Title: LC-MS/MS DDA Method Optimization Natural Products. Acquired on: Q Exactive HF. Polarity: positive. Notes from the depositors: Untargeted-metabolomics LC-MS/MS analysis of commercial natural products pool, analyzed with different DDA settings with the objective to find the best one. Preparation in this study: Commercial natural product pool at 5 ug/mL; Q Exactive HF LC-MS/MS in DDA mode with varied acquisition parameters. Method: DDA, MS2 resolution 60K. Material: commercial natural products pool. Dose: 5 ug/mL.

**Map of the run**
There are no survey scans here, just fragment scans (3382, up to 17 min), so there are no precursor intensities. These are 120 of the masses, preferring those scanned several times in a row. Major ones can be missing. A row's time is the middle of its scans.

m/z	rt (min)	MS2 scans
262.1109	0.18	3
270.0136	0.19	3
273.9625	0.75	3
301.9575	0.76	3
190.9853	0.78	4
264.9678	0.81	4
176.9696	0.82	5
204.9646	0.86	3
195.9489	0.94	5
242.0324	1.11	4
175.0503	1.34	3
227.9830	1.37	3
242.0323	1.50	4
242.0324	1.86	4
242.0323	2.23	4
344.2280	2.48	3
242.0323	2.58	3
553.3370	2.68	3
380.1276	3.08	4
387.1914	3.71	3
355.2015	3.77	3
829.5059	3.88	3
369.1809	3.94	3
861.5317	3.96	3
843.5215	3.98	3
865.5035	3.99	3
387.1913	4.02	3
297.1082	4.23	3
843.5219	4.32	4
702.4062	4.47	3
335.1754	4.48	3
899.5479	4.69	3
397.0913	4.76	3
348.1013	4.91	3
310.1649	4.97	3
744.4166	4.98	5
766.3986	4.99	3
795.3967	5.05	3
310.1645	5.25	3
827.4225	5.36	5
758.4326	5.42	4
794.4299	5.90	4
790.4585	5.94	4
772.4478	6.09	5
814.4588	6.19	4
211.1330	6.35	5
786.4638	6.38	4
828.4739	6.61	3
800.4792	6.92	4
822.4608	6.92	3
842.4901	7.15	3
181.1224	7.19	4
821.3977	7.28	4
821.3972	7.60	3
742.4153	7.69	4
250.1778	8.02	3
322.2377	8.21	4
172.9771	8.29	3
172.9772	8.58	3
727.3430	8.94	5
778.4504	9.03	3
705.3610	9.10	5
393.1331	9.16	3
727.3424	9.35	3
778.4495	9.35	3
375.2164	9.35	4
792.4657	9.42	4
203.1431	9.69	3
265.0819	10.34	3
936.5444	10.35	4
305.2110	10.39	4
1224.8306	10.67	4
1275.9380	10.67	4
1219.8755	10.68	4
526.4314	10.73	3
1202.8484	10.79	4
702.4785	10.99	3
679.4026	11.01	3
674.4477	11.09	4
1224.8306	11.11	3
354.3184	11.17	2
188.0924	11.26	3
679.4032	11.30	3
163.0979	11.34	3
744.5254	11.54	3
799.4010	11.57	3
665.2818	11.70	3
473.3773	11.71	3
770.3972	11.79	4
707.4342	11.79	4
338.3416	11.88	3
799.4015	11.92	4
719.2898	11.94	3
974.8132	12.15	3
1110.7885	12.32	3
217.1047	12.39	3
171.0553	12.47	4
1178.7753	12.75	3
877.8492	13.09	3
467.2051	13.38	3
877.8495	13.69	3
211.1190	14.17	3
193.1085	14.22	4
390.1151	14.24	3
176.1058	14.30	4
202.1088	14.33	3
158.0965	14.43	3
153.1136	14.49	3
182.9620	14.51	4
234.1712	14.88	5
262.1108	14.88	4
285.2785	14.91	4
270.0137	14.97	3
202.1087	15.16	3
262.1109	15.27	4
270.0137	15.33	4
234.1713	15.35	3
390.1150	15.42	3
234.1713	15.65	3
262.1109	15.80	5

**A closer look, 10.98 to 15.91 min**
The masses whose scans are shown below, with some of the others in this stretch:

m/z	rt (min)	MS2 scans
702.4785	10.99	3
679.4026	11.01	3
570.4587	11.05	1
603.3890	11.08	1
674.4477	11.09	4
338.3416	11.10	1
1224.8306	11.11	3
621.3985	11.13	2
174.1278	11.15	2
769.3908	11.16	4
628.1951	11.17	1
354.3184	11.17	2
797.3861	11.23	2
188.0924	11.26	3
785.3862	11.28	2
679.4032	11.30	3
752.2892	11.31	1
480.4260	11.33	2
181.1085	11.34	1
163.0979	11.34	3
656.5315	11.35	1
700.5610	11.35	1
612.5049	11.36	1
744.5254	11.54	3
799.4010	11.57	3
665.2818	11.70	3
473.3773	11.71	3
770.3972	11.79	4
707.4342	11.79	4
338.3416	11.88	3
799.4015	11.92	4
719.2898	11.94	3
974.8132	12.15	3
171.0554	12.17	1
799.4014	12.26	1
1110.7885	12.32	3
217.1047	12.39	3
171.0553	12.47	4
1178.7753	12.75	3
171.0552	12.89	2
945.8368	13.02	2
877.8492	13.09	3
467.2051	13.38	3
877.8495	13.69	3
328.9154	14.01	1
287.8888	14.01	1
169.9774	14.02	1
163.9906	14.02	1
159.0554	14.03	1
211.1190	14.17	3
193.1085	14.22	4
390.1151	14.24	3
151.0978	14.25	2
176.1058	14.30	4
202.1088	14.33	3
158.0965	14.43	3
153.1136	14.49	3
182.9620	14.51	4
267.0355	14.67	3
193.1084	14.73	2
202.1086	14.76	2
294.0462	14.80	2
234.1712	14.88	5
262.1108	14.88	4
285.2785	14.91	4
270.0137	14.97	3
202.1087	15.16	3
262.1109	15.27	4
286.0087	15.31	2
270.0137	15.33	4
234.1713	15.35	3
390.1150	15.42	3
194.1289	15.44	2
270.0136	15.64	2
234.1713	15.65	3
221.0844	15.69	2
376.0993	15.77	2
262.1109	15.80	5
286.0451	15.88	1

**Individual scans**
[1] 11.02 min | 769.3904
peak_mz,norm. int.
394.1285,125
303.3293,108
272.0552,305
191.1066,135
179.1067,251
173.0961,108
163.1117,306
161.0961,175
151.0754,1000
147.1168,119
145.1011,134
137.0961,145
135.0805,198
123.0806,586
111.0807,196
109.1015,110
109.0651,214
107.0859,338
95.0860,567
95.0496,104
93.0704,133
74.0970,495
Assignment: C41H57N2O12+; most likely C41H56N2O12 as [M+H]+. No structure assigned.
Annotated peaks: 394.1285 = C22H20NO6+; 272.0552 = C14H10NO5+; 191.1066 = C12H15O2+; 179.1067 = C11H15O2+; 173.0961 = C12H13O+; 163.1117 = C11H15O+; 161.0961 = C11H13O+; 151.0754 = C9H11O2+; 147.1168 = C11H15+; 145.1011 = C11H13+; 137.0961 = C9H13O+; 135.0805 = C9H11O+; 123.0806 = C8H11O+; 111.0807 = C7H11O+; 109.1015 = C8H13+; 109.0651 = C7H9O+; 107.0859 = C8H11+; 95.0860 = C7H11+; 95.0496 = C6H7O+; 93.0704 = C7H9+; 74.0970 = C4H12N+
Candidates for C41H56N2O12 [M+H]+, with the chance of each: 0.29 CCN(CC)C(=O)COc1cc2c(O)c3c(O)c(C)c4c(c13)C(=O)C(C)(OC=CC(OC)C(C)C(O)C(C)C(O)C(C)C(O)C(C)C=CC=C(C)C(=O)N2)O4; 0.07 CCCNCc1c2c(O)c3c(O)c(C)c4c(c3c1O)C(=O)C(C)(OC=CC(OC)C(C)C(OC(C)=O)C(C)C(O)C(C)C(O)C(C)C=CC=C(C)C(=O)N2)O4; 0.64 something else

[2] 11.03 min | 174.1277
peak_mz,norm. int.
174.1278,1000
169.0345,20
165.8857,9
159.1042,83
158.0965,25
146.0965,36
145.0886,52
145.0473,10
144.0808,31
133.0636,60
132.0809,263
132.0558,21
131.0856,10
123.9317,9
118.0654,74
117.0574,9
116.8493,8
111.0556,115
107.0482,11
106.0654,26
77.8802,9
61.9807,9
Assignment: [M+H]+ of C12H15N, probably 2,2,4-Trimethyl-1,2-dihydroquinoline, CC1=CC(C)(C)Nc2ccccc21. Class: Quinolines and derivatives.
Annotated peaks: 174.1278 = C12H16N+ precursor; 159.1042 = C11H13N+•; 158.0965 = C11H12N+ (CH4 lost); 146.0965 = C10H12N+ (C2H4 lost); 145.0886 = C10H11N+•; 144.0808 = C10H10N+ (C2H6 lost); 132.0809 = C9H10N+ (C3H6 lost); 118.0654 = C8H8N+ (C4H8 lost); 106.0654 = C7H8N+ (C5H8 lost)
Candidates for C12H15N [M+H]+, with the chance of each: 0.83 2,2,4-Trimethyl-1,2-dihydroquinoline, CC1=CC(C)(C)Nc2ccccc21; 0.17 something else

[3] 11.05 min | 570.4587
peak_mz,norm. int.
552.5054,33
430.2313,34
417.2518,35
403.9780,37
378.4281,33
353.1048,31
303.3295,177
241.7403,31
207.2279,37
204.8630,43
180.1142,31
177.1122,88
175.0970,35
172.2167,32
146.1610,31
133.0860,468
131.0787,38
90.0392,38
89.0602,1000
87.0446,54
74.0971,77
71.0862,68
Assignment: Tentative composition C29H64NO9+. Class: Organooxygen compounds.
Annotated peaks: 177.1122 = C8H17O4+; 133.0860 = C6H13O3+; 89.0602 = C4H9O2+; 87.0446 = C4H7O2+; 71.0862 = C5H11+
Candidates for C29H60O9 [M+NH4]+, with the chance of each: 0.18 CCCCCCCCCCCCCOCCOCCOCCOCCOCCOCCOCCOCCO; 0.82 something else

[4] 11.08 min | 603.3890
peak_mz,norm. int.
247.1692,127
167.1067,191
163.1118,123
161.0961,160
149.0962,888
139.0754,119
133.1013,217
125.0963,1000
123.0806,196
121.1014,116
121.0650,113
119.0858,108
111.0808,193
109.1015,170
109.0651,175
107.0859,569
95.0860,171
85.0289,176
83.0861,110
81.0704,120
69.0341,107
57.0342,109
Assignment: Tentative composition C35H55O8+.
Annotated peaks: 247.1692 = C16H23O2+; 167.1067 = C10H15O2+; 163.1118 = C11H15O+; 161.0961 = C11H13O+; 149.0962 = C10H13O+; 139.0754 = C8H11O2+; 133.1013 = C10H13+; 125.0963 = C8H13O+; 123.0806 = C8H11O+; 121.1014 = C9H13+; 121.0650 = C8H9O+; 119.0858 = C9H11+; 111.0808 = C7H11O+; 109.1015 = C8H13+; 109.0651 = C7H9O+; 107.0859 = C8H11+; 95.0860 = C7H11+; 85.0289 = C4H5O2+; 83.0861 = C6H11+; 81.0704 = C6H9+; 69.0341 = C4H5O+; 57.0342 = C3H5O+

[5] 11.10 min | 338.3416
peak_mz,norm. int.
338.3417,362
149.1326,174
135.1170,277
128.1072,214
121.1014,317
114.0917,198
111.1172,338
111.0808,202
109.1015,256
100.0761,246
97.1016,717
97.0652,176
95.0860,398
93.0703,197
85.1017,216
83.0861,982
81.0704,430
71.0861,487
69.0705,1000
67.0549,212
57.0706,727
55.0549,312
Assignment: C22H44NO+; most likely C22H43NO as [M+H]+. No structure assigned. Class: Fatty Acyls.
Annotated peaks: 338.3417 = C22H44NO+ precursor; 149.1326 = C11H17+; 135.1170 = C10H15+; 128.1072 = C7H14NO+; 121.1014 = C9H13+; 114.0917 = C6H12NO+; 111.1172 = C8H15+; 111.0808 = C7H11O+; 109.1015 = C8H13+; 100.0761 = C5H10NO+; 97.1016 = C7H13+; 97.0652 = C6H9O+; 95.0860 = C7H11+; 93.0703 = C7H9+; 85.1017 = C6H13+; 83.0861 = C6H11+; 81.0704 = C6H9+; 71.0861 = C5H11+; 69.0705 = C5H9+; 67.0549 = C5H7+; 57.0706 = C4H9+; 55.0549 = C4H7+

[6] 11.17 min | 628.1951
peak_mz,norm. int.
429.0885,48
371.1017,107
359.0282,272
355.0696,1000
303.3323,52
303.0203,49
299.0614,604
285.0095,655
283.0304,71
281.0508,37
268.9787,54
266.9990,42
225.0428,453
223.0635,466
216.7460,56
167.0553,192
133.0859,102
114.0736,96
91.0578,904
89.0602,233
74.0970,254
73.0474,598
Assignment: Likely siloxane background ion.

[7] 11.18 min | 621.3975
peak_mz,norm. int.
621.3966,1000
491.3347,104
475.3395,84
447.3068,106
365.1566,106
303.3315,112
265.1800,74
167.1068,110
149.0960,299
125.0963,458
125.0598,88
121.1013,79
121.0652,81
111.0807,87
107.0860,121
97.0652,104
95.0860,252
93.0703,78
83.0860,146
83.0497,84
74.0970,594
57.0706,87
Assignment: Losses from the precursor: C6H10O4 to 475.3395. Low-mass fragments fit 167.1068 C10H15O2+, 149.0960 C10H13O+, 125.0963 C8H13O+, 125.0598 C7H9O2+, 121.1013 C9H13+, 121.0652 C8H9O+, 111.0807 C7H11O+, 107.0860 C8H11+, 97.0652 C6H9O+, 95.0860 C7H11+, 93.0703 C7H9+, 83.0860 C6H11+, 83.0497 C5H7O+. No formula scored well. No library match.

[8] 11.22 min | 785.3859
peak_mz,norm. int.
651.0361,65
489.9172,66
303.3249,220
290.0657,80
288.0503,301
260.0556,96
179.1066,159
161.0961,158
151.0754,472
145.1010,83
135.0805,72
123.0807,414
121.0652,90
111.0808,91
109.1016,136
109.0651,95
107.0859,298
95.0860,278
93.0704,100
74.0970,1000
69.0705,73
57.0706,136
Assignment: Tentative composition C41H57N2O13+.
Annotated peaks: 290.0657 = C14H12NO6+; 288.0503 = C14H10NO6+; 260.0556 = C13H10NO5+; 179.1066 = C11H15O2+; 161.0961 = C11H13O+; 151.0754 = C9H11O2+; 145.1010 = C11H13+; 135.0805 = C9H11O+; 123.0807 = C8H11O+; 121.0652 = C8H9O+; 111.0808 = C7H11O+; 109.1016 = C8H13+; 109.0651 = C7H9O+; 107.0859 = C8H11+; 95.0860 = C7H11+; 93.0704 = C7H9+; 74.0970 = C4H12N+; 69.0705 = C5H9+; 57.0706 = C4H9+

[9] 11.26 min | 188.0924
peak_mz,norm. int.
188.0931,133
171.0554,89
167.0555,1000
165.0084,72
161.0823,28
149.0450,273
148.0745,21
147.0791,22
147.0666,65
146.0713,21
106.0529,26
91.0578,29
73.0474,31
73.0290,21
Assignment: Likely siloxane background ion.

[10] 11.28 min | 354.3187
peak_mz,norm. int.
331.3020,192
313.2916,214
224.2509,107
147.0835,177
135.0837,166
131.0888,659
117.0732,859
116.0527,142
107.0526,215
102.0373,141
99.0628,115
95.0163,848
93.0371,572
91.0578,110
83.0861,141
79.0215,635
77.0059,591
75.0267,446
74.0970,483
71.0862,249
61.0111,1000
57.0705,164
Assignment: Low-mass fragments fit 83.0861 C6H11+. No formula scored well. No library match.

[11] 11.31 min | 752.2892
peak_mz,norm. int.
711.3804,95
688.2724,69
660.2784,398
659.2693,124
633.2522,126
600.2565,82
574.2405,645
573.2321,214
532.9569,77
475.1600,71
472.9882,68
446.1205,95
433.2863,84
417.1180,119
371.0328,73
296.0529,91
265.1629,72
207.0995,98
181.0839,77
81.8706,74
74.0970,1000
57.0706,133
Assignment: C37H47NNaO14+; most likely C37H47NO14 as [M+Na]+. No structure assigned. This scan alone may not settle the call.
Annotated peaks: 688.2724 = C36H43NNaO11+ (CH2O2 + H2O lost); 660.2784 = C35H43NNaO10+ (C2H4O4 lost); 633.2522 = C30H42NaO13+ (C7H5NO lost); 600.2565 = C33H39NNaO8+ (C4H8O6 lost); 574.2405 = C31H37NNaO8+ (C6H10O6 lost); 475.1600 = C24H27O10+; 446.1205 = C23H21NNaO7+; 417.1180 = C21H21O9+; 296.0529 = C14H11NNaO5+; 207.0995 = C10H16NaO3+; 181.0839 = C8H14NaO3+; 74.0970 = C4H12N+; 57.0706 = C4H9+

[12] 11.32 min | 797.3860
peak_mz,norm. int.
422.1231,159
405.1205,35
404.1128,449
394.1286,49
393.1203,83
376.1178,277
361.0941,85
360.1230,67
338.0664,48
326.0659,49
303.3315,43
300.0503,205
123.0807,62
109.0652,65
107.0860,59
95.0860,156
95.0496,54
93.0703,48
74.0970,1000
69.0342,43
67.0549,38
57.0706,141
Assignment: Tentative composition C42H57N2O13+. This scan alone may not settle the call.
Annotated peaks: 422.1231 = C23H20NO7+; 404.1128 = C23H18NO6+; 394.1286 = C22H20NO6+; 376.1178 = C22H18NO5+; 360.1230 = C22H18NO4+; 338.0664 = C18H12NO6+; 326.0659 = C17H12NO6+; 300.0503 = C15H10NO6+; 123.0807 = C8H11O+; 109.0652 = C7H9O+; 107.0860 = C8H11+; 95.0860 = C7H11+; 95.0496 = C6H7O+; 93.0703 = C7H9+; 74.0970 = C4H12N+; 69.0342 = C4H5O+; 57.0706 = C4H9+

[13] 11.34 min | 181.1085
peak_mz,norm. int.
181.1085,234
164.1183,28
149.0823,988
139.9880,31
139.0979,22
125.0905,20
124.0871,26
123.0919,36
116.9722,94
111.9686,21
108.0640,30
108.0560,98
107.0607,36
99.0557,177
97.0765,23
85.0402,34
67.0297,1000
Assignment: Tentative composition C8H13N4O+.
Annotated peaks: 181.1085 = C8H13N4O+ precursor; 149.0823 = C7H9N4+ (CH4O lost); 108.0560 = C5H6N3+ (C3H7NO lost); 99.0557 = C4H7N2O+ (C4H6N2 lost); 67.0297 = C3H3N2+ (C5H10N2O lost)

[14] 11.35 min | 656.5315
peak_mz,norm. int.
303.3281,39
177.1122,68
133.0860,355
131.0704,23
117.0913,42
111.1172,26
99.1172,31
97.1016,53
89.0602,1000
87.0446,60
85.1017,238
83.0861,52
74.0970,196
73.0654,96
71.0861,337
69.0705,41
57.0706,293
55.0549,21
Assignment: [M+NH4]+ of C34H70O10; probably CCCCCCCCCCCCCCCCOCCOCCOCCOCCOCCOCCOCCOCCOCCO or a near isomer. Class: Organooxygen compounds.
Annotated peaks: 117.0913 = C6H13O2+; 97.1016 = C7H13+; 87.0446 = C4H7O2+; 85.1017 = C6H13+; 83.0861 = C6H11+; 73.0654 = C4H9O+; 71.0861 = C5H11+; 69.0705 = C5H9+; 57.0706 = C4H9+

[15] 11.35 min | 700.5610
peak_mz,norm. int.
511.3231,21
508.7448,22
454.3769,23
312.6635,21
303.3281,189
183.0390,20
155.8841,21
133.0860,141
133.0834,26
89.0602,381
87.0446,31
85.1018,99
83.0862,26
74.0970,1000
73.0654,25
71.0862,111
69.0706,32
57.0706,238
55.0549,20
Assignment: Low-mass fragments fit 133.0860 C6H13O3+, 89.0602 C4H9O2+. No formula scored well. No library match.

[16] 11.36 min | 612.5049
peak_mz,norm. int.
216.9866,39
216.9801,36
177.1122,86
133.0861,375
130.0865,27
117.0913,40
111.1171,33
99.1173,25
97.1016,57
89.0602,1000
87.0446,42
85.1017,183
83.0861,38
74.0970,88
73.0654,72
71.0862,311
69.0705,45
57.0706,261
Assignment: Tentatively CCCCCCCCCCCCOCCOCCOCCOCCOCCOCCOCCOCCOCCCC or a related isomer (C32H66O9, [M+NH4]+). Class: Organooxygen compounds.
Annotated peaks: 117.0913 = C6H13O2+; 97.1016 = C7H13+; 87.0446 = C4H7O2+; 85.1017 = C6H13+; 73.0654 = C4H9O+; 71.0862 = C5H11+; 69.0705 = C5H9+; 57.0706 = C4H9+

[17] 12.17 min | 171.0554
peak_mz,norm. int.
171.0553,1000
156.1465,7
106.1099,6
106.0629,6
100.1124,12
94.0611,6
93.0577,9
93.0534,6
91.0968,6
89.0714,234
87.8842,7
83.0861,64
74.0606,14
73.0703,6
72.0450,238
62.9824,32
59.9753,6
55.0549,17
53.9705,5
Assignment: Low-mass fragments fit 89.0714 C3H9N2O+, 74.0606 C3H8NO+. No formula scored well. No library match.

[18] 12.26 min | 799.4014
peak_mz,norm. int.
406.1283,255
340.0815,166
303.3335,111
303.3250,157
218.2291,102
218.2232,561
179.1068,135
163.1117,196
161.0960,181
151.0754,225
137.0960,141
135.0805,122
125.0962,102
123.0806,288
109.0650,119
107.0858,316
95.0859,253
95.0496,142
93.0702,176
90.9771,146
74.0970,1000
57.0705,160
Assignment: C42H59N2O13+; most likely C42H58N2O13 as [M+H]+. No structure assigned.
Annotated peaks: 406.1283 = C23H20NO6+; 340.0815 = C18H14NO6+; 179.1068 = C11H15O2+; 163.1117 = C11H15O+; 161.0960 = C11H13O+; 151.0754 = C9H11O2+; 137.0960 = C9H13O+; 135.0805 = C9H11O+; 125.0962 = C8H13O+; 123.0806 = C8H11O+; 109.0650 = C7H9O+; 107.0858 = C8H11+; 95.0859 = C7H11+; 95.0496 = C6H7O+; 93.0702 = C7H9+; 74.0970 = C4H12N+; 57.0705 = C4H9+

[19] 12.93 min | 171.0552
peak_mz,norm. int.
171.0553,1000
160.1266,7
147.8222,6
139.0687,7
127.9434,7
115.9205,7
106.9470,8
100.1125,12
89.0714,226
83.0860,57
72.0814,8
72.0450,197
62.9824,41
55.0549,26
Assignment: Low-mass fragments fit 89.0714 C3H9N2O+. No formula scored well. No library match.

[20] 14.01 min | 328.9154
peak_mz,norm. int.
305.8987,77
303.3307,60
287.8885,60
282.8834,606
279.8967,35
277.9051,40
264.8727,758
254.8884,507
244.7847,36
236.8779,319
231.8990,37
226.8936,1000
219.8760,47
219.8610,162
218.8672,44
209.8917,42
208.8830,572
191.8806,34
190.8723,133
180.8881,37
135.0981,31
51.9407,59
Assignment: Likely inorganic or metal-containing ion.

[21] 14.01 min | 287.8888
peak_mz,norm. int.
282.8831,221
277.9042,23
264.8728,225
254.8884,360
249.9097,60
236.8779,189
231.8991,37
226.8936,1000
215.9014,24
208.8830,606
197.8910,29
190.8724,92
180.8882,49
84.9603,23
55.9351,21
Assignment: Likely inorganic or metal-containing ion.

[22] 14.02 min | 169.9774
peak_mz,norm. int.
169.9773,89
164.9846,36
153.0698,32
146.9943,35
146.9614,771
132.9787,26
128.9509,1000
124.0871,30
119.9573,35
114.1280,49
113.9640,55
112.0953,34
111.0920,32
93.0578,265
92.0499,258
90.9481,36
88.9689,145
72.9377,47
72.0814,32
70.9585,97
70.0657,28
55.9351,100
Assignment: Likely inorganic or metal-containing ion.

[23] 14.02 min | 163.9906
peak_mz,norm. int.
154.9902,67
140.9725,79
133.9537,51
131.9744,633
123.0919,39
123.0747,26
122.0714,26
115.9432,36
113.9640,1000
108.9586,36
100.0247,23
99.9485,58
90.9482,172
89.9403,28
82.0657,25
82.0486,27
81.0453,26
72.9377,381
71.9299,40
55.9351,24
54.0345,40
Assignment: Likely inorganic or metal-containing ion.

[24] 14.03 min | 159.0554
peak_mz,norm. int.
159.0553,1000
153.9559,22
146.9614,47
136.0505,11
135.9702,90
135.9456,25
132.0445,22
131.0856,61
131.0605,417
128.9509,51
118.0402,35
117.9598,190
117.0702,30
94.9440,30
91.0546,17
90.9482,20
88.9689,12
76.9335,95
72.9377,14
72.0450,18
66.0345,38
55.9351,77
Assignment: Losses from the precursor: CO to 131.0605. Low-mass fragments fit 131.0605 C8H7N2+, 118.0402 C6H4N3+. No formula scored well. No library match.

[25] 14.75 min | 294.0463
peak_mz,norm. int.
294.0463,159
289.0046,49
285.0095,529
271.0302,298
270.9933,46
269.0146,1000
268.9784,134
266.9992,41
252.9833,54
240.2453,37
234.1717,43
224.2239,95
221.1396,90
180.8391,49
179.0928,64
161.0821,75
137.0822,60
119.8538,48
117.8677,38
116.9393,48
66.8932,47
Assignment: No formula scored well. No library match.

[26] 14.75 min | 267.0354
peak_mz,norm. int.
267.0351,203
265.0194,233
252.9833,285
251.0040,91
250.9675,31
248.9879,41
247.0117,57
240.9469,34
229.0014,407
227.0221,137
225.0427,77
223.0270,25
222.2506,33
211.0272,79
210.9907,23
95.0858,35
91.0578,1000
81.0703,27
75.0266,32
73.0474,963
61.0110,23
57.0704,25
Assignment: Likely inorganic or metal-containing ion. This scan alone may not settle the call.

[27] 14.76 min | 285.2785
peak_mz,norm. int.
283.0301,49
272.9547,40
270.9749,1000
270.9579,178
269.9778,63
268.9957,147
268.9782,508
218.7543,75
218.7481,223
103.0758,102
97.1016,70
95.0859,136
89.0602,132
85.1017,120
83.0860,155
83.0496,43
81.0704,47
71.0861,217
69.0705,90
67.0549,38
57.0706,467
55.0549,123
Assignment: C18H37O2+; most likely C18H36O2 as [M+H]+. No structure assigned.

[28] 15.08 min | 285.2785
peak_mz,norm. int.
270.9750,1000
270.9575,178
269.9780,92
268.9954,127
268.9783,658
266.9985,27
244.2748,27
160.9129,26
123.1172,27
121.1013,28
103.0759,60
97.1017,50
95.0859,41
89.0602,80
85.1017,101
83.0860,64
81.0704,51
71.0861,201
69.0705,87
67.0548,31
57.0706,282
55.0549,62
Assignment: C18H37O2+; most likely C18H36O2 as [M+H]+. No structure assigned. Some main peaks are unassigned, so the spectrum may be mixed.

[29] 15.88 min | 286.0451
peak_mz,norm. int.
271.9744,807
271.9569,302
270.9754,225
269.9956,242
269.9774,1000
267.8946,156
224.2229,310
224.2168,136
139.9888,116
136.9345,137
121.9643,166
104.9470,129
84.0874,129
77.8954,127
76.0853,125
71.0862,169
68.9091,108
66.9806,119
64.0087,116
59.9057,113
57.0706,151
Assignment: Likely inorganic or metal-containing ion. This scan alone may not settle the call.

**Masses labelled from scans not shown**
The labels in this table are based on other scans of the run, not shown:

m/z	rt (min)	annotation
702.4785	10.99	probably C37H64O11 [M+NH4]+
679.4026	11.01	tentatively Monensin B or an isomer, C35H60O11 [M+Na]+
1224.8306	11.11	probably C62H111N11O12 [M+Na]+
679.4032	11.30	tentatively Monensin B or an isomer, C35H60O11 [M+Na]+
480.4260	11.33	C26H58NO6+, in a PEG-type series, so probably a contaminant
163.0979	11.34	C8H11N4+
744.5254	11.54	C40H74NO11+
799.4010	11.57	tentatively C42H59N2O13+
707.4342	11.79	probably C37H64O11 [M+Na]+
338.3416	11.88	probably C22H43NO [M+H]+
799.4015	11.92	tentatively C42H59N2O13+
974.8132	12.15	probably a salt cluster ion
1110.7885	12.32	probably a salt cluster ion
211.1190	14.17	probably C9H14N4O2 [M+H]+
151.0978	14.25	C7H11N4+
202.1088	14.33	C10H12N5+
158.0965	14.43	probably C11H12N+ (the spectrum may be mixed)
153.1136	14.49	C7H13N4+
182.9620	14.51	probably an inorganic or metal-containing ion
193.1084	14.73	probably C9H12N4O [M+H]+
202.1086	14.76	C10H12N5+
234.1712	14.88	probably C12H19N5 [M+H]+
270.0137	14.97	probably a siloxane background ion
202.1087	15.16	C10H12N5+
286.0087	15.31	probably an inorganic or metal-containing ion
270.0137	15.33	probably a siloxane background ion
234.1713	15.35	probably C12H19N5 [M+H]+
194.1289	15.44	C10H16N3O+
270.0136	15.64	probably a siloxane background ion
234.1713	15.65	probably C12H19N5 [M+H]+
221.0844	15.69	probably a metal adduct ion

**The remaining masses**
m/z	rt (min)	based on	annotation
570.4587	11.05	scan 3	tentatively C29H64NO9+, in a PEG-type series, so probably a contaminant
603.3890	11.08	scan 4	tentatively C35H55O8+
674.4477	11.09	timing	probably [M+NH4]+ of the molecule that gives 679.4026 (tentatively Monensin B or an isomer)
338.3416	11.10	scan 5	probably C22H43NO [M+H]+
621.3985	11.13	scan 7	unknown
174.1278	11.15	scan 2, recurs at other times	likely 2,2,4-Trimethyl-1,2-dihydroquinoline, C12H15N [M+H]+, usually a lab contaminant (perhaps background, or a peak's tail)
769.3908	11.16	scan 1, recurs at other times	probably C41H56N2O12 [M+H]+ (perhaps background, or a peak's tail)
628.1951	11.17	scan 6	probably a siloxane background ion
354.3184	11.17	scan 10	unknown
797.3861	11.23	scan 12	tentatively C42H57N2O13+
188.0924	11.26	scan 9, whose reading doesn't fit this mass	unknown
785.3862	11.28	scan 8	tentatively C41H57N2O13+
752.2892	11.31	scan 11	probably C37H47NO14 [M+Na]+
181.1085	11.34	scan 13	tentatively C8H13N4O+
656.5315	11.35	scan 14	likely CCCCCCCCCCCCCCCCOCCOCCOCCOCCOCCOCCOCCOCCOCCO or an isomer, C34H70O10 [M+NH4]+, usually a lab contaminant
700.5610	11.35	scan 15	unknown
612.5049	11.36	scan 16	tentatively CCCCCCCCCCCCOCCOCCOCCOCCOCCOCCOCCOCCOCCCC or an isomer, C32H66O9 [M+NH4]+, usually a lab contaminant
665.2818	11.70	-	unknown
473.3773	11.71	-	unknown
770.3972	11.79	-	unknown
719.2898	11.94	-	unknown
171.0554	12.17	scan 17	unknown
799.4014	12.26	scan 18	probably C42H58N2O13 [M+H]+
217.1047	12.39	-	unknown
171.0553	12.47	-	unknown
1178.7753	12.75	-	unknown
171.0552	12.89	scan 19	unknown
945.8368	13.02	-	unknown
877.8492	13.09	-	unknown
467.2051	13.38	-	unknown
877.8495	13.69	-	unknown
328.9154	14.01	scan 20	probably an inorganic or metal-containing ion
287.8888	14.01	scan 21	probably an inorganic or metal-containing ion
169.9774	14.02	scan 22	probably an inorganic or metal-containing ion
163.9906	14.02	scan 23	probably an inorganic or metal-containing ion
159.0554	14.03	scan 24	unknown
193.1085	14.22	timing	probably [M+H-H2O]+ of the molecule that gives 211.1190 (C9H14N4O2)
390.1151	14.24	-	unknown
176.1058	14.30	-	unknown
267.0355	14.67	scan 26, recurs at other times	probably an inorganic or metal-containing ion (perhaps background, or a peak's tail)
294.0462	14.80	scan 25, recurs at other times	unknown (perhaps background, or a peak's tail)
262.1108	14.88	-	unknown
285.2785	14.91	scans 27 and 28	probably C18H36O2 [M+H]+
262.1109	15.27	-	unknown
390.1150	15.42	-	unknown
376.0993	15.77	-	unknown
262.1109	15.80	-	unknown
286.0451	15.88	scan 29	probably an inorganic or metal-containing ion

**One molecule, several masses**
- At 11.01 min, 2 masses probably come from one molecule, tentatively Monensin B or an isomer (C35H60O11): 679.4026 [M+Na]+ and 674.4477 [M+NH4]+.
- At 14.17 min, 2 masses probably come from one molecule, C9H14N4O2: 211.1190 [M+H]+ and 193.1085 [M+H-H2O]+.